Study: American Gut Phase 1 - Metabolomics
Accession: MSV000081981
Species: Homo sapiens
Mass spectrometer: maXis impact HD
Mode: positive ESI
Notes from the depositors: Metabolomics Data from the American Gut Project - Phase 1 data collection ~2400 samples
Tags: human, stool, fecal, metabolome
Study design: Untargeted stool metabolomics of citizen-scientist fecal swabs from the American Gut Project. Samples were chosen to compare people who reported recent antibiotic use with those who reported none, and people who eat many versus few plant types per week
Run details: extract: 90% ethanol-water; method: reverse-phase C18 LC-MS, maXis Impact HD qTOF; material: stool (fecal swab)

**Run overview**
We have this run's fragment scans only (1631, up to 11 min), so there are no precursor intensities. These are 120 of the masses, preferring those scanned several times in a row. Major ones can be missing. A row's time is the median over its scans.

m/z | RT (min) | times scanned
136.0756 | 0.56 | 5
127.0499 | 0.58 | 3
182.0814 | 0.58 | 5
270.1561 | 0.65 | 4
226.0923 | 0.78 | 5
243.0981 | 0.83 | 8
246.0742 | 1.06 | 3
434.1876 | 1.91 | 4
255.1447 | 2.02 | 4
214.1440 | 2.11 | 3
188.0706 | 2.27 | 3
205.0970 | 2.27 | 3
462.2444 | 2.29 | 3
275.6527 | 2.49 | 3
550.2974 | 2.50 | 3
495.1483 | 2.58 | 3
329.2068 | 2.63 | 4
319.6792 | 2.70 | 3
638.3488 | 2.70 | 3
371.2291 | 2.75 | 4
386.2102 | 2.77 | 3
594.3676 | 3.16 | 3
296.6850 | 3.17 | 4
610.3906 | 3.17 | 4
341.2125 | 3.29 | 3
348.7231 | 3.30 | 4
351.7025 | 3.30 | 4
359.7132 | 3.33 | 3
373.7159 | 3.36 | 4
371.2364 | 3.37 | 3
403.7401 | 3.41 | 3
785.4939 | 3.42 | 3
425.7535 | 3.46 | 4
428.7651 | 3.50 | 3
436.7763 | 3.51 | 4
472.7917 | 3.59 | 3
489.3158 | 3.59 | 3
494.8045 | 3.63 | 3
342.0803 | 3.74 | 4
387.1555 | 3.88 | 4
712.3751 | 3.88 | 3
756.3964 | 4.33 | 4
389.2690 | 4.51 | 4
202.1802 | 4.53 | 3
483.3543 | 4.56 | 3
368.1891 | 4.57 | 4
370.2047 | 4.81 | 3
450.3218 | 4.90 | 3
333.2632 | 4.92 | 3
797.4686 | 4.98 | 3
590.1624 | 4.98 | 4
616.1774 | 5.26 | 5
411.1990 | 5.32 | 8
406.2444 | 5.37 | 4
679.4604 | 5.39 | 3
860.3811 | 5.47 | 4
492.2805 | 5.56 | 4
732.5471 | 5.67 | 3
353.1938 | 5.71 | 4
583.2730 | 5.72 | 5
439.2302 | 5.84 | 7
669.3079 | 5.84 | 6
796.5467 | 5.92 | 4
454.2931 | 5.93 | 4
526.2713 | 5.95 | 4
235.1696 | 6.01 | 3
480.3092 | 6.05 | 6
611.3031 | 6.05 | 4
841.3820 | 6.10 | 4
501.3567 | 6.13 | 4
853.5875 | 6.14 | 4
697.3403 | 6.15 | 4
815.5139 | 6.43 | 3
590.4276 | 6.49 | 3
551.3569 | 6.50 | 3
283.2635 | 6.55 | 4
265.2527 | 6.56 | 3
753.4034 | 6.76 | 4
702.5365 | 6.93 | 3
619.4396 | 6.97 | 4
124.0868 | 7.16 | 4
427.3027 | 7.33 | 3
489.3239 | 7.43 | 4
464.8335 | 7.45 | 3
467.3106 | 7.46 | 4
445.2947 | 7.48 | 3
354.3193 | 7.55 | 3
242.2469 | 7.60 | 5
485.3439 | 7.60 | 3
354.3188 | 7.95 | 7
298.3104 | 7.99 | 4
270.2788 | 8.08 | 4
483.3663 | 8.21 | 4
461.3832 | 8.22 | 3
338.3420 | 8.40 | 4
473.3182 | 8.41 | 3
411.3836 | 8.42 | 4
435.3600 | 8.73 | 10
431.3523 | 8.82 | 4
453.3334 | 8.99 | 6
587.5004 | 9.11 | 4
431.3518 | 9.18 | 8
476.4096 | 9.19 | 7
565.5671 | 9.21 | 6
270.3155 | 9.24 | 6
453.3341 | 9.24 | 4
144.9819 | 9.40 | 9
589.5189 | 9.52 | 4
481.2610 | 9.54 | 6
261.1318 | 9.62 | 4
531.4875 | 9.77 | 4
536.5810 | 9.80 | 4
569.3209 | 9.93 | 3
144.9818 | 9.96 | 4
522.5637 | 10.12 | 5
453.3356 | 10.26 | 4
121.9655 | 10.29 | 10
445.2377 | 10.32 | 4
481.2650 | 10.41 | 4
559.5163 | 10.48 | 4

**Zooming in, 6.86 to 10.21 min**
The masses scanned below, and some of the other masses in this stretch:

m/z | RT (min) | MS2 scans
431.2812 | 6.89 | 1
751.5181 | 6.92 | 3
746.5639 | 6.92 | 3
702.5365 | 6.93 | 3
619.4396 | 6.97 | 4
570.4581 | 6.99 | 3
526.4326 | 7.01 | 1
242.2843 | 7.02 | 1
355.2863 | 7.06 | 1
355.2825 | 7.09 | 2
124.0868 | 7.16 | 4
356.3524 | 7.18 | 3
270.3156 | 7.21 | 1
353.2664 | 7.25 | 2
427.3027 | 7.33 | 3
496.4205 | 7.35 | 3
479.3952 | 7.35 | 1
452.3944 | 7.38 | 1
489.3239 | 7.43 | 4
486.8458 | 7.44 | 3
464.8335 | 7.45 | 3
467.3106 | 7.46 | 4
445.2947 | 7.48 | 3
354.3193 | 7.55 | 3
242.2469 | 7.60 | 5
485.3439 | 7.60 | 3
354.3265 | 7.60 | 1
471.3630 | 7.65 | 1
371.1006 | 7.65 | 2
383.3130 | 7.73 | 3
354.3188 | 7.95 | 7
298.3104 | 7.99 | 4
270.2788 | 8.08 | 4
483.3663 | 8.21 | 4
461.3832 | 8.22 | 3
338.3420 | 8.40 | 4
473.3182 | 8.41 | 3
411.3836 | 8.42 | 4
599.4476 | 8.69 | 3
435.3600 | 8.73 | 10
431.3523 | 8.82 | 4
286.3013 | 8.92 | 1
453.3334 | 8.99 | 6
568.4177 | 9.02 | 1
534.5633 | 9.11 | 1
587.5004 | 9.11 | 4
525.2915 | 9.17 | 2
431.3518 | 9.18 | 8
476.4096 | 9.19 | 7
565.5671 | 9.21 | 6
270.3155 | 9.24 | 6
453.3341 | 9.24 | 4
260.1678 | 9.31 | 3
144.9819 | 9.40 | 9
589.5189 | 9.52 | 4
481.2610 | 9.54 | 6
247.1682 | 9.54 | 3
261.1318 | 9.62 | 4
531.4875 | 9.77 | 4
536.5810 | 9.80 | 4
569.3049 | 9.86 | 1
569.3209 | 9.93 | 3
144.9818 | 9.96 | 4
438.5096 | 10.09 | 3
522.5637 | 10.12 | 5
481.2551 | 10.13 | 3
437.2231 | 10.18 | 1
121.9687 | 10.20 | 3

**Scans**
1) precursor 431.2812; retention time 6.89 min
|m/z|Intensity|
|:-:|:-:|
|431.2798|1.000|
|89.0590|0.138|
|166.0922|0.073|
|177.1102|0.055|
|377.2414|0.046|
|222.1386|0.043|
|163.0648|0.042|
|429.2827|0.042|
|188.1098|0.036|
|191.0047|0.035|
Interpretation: By mass alone: 89.0590 C4H9O2+.

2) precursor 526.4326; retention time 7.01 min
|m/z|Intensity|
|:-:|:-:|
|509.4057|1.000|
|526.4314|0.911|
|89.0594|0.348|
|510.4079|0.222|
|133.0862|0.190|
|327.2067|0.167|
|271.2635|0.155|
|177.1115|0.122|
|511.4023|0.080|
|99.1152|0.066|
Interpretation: Ion C27H60NO8+, likely [M+NH4]+ of C27H56O8; structure open. (p = 0.89). Class: Organooxygen compounds.
Assigned peaks:
  m/z 271.2635 C17H35O2+
  m/z 509.4057 C27H57O8+
  m/z 526.4314 C27H60NO8+ precursor
Candidates for C27H56O8 [M+NH4]+, with the chance of each:
  CCCCCCCCCCCCCOCCOCCOCCOCCOCCOCCOCCO: 23%
  CC(C)CCCCCCCCCCOCCOCCOCCOCCOCCOCCOCCO: 16%
  other: 61%

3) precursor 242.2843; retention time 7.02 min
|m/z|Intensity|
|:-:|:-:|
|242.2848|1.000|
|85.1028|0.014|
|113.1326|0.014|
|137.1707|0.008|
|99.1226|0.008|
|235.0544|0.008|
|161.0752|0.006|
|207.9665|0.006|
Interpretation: Ion formula C16H36N+; adduct and structure open.

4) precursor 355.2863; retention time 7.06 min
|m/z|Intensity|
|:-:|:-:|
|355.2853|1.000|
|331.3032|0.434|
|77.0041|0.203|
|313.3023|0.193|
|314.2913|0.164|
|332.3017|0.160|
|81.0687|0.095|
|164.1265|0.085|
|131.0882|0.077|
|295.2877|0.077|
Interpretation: Tentative composition C21H39O4+. A better scan would help confirm this.

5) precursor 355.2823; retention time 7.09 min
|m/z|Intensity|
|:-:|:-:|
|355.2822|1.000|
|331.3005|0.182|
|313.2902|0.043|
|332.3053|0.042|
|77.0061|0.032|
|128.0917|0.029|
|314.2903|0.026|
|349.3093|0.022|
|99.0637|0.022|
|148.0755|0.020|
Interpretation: Tentative composition C21H39O4+. A better scan would help confirm this.

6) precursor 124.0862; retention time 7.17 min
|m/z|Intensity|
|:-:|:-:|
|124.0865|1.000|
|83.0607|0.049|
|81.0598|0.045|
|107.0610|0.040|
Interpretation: Ion formula C6H10N3+; adduct and structure open. (p = 0.92).
Assigned peaks:
  m/z 83.0607 C4H7N2+
  m/z 107.0610 C6H7N2+
  m/z 124.0865 C6H10N3+ precursor

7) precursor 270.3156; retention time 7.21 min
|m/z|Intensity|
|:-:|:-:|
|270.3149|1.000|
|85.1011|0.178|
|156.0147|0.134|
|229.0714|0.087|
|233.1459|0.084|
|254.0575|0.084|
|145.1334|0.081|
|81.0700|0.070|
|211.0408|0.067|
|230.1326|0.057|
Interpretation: Ion formula C18H40N+; adduct and structure open.

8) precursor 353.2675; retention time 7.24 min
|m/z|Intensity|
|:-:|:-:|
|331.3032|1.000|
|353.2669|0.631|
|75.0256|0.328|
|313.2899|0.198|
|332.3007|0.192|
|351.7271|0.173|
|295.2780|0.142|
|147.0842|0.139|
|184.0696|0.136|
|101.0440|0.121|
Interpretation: Tentative composition C21H37O4+. The call may need more than this one scan. Some main peaks are unassigned, so the spectrum may be mixed.

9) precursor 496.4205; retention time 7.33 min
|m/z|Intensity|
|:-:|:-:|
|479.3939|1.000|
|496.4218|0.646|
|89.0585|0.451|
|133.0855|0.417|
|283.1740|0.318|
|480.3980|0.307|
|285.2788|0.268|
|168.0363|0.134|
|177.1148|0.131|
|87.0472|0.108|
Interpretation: Ion C26H58NO7+, likely [M+NH4]+ of C26H54O7; structure open. (p = 0.75). Class: Organooxygen compounds.
Assigned peaks:
  m/z 283.1740 C12H27O7+
  m/z 479.3939 C26H55O7+
  m/z 496.4218 C26H58NO7+ precursor
Candidates for C26H54O7 [M+NH4]+, with the chance of each:
  3,6,9,12,15,18-Hexaoxadotriacontan-1-ol, CCCCCCCCCCCCCCOCCOCCOCCOCCOCCOCCO: 38%
  other: 62%

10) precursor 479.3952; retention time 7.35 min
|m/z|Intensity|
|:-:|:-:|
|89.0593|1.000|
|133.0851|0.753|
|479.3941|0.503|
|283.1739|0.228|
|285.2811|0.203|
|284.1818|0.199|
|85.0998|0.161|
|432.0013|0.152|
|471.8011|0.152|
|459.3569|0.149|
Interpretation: Comes out with scan 9, and together they fit one molecule, C26H54O7, as [M+NH4]+ there and [M+H]+ here. So this ion is probably C26H55O7+.
Assigned peaks:
  m/z 283.1739 C12H27O7+
  m/z 479.3941 C26H55O7+ precursor
Candidates for C26H54O7 [M+H]+, with the chance of each:
  3,6,9,12,15,18-Hexaoxadotriacontan-1-ol, CCCCCCCCCCCCCCOCCOCCOCCOCCOCCOCCO: 38%
  CCCCCCCCCCCCCCOCOCCCOCCOCCOCCOCCO: 3%
  CCCCCCCOCCOCCOCCOCCOCCOCCOCCCCCCC: 3%
  other: 56%

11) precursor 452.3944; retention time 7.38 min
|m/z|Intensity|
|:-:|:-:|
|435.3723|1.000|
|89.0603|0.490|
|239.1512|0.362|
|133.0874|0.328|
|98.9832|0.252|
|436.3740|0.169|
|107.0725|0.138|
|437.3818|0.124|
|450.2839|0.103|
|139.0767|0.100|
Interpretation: Tentative composition C24H54NO6+.

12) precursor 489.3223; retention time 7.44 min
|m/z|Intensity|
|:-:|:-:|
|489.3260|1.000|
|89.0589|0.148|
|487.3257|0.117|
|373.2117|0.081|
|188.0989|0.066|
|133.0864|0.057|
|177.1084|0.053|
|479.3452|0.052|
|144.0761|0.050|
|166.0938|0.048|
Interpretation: By mass alone: 144.0761 C5H10N3O2+, 133.0864 C6H13O3+, 89.0589 C4H9O2+.

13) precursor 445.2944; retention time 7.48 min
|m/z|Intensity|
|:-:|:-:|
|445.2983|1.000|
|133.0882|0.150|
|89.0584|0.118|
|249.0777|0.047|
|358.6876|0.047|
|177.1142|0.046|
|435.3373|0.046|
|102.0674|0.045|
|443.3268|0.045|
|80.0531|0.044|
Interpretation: Unknown.

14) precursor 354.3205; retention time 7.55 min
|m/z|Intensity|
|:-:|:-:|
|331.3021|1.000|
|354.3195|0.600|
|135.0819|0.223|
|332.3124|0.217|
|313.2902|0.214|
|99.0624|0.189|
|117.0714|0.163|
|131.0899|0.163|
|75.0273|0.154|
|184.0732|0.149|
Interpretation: Unknown.

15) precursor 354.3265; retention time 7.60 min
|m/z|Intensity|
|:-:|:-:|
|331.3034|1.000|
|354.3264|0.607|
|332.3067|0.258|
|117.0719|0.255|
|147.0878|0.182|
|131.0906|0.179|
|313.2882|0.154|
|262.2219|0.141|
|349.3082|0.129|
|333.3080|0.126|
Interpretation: Not annotated.

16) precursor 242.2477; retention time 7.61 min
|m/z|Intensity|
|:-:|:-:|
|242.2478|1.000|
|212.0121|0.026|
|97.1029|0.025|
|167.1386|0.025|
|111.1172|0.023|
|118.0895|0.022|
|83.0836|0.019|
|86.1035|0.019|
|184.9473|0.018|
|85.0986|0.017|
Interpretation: Ion C15H32NO+, likely [M+H]+ of C15H31NO; structure open.

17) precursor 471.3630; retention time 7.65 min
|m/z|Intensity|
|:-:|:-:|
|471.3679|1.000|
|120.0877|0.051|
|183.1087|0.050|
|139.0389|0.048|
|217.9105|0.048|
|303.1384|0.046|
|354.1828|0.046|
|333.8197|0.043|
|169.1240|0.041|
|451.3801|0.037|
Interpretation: Tentative composition C25H52NaO6+. This ion alone may not settle the call.

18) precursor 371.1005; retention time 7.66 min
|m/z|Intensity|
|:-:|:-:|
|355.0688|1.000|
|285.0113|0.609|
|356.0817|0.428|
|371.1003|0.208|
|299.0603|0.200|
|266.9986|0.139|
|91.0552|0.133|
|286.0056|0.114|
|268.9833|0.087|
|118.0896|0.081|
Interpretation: Likely siloxane background ion. (p = 0.95)

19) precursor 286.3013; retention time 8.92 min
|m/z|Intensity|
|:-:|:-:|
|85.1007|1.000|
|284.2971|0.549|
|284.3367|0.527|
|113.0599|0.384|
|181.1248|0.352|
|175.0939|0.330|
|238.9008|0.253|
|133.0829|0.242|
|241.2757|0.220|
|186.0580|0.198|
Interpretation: By mass alone: 85.1007 C6H13+.

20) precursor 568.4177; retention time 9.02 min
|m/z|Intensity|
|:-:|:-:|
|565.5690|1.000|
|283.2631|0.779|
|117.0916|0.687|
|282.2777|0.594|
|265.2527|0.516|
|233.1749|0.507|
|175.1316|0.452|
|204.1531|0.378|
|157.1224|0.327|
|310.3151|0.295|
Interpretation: By mass alone: 157.1224 C9H17O2+, 117.0916 C6H13O2+.

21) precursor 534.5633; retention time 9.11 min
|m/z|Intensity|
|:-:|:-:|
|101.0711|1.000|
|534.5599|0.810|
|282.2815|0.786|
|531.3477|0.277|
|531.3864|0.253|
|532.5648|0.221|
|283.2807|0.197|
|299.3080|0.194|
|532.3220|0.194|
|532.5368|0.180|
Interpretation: By mass alone: 101.0711 C4H9N2O+.

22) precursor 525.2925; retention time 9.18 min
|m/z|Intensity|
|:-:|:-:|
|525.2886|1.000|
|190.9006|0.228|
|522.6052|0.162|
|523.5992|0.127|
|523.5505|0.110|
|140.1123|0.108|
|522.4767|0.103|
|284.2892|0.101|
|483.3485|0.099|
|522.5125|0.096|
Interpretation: Unknown.

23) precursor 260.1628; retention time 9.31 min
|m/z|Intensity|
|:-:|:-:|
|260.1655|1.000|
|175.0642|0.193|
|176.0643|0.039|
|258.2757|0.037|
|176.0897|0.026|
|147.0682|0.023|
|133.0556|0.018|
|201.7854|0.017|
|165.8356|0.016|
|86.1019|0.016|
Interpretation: Tentative composition C16H22NO2+. A better scan would help confirm this.

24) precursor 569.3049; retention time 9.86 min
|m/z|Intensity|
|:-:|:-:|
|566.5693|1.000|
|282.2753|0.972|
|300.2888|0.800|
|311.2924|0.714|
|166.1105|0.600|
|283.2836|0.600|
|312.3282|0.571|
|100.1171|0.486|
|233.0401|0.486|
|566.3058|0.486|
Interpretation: Not annotated.

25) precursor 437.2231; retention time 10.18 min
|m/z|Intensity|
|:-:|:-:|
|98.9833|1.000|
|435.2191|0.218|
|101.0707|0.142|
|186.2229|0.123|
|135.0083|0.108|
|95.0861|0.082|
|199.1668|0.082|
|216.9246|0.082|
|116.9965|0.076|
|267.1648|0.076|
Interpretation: By mass alone: 101.0707 C4H9N2O+, 95.0861 C7H11+.

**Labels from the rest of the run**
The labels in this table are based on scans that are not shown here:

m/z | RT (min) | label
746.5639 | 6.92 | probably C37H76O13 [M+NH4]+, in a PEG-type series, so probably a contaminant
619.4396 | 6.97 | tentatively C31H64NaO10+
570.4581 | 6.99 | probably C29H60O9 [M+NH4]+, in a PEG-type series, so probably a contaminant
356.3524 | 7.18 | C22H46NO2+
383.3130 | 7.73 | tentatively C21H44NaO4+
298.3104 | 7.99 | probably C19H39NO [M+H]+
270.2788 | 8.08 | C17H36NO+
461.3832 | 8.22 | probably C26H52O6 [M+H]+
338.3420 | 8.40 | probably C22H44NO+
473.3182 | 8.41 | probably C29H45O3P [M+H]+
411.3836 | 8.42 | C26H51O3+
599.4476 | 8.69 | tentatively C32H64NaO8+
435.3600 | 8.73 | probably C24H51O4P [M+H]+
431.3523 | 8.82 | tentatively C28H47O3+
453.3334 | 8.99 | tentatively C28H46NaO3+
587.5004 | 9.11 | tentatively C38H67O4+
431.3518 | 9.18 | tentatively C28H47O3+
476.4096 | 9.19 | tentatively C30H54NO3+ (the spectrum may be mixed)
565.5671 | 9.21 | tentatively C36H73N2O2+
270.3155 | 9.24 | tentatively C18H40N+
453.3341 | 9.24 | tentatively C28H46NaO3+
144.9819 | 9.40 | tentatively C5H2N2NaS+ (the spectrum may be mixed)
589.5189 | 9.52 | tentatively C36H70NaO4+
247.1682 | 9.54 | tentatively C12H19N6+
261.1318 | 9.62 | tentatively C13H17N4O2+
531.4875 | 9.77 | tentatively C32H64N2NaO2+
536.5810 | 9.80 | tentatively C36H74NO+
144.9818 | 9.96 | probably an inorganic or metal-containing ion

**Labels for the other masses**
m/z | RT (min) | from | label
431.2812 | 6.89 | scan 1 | no label
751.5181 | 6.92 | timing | probably [M+Na]+ of the molecule that gives 746.5639 (C37H76O13), in a PEG-type series, so probably a contaminant
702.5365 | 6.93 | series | probably a PEG-type polymer or detergent, in a series 44.026 Da apart in neutral mass
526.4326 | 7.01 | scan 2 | probably C27H56O8 [M+NH4]+, in a PEG-type series, so probably a contaminant
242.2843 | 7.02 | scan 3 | probably C16H36N+
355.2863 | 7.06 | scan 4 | tentatively C21H39O4+
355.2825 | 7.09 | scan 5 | tentatively C21H39O4+
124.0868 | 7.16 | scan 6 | C6H10N3+
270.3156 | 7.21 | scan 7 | probably C18H40N+
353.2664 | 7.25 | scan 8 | tentatively C21H37O4+ (the spectrum may be mixed)
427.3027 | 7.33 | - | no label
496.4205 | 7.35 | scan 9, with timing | probably [M+NH4]+ of the molecule that gives 479.3952 (C26H54O7)
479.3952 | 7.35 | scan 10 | probably C26H54O7 [M+H]+
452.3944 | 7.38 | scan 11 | tentatively C24H54NO6+
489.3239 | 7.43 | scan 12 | no label
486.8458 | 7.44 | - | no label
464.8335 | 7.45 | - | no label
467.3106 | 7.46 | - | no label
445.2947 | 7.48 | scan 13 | no label
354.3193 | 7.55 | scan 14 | no label
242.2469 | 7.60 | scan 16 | probably C15H31NO [M+H]+
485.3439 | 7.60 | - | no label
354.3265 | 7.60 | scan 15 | no label
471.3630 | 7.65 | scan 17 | tentatively C25H52NaO6+
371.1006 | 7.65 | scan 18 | probably a siloxane background ion
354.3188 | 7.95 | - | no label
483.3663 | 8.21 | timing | probably [M+Na]+ of the molecule that gives 461.3832 (C26H52O6)
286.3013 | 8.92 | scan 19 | no label
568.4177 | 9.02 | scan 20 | no label
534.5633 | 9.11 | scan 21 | no label
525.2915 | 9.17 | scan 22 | no label
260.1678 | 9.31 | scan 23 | tentatively C16H22NO2+
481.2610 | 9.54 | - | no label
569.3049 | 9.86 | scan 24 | no label
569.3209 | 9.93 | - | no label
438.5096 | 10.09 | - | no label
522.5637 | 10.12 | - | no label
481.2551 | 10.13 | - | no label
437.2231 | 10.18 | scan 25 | no label
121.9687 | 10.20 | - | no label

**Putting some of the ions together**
- At 6.92 min, 2 masses probably come from one molecule, C37H76O13, in a PEG-type series, so probably a contaminant: 746.5639 [M+NH4]+ and 751.5181 [M+Na]+.
- At 7.35 min, 2 masses probably come from one molecule, C26H54O7: 479.3952 [M+H]+ and 496.4205 [M+NH4]+.
- At 8.22 min, 2 masses probably come from one molecule, C26H52O6: 461.3832 [M+H]+ and 483.3663 [M+Na]+.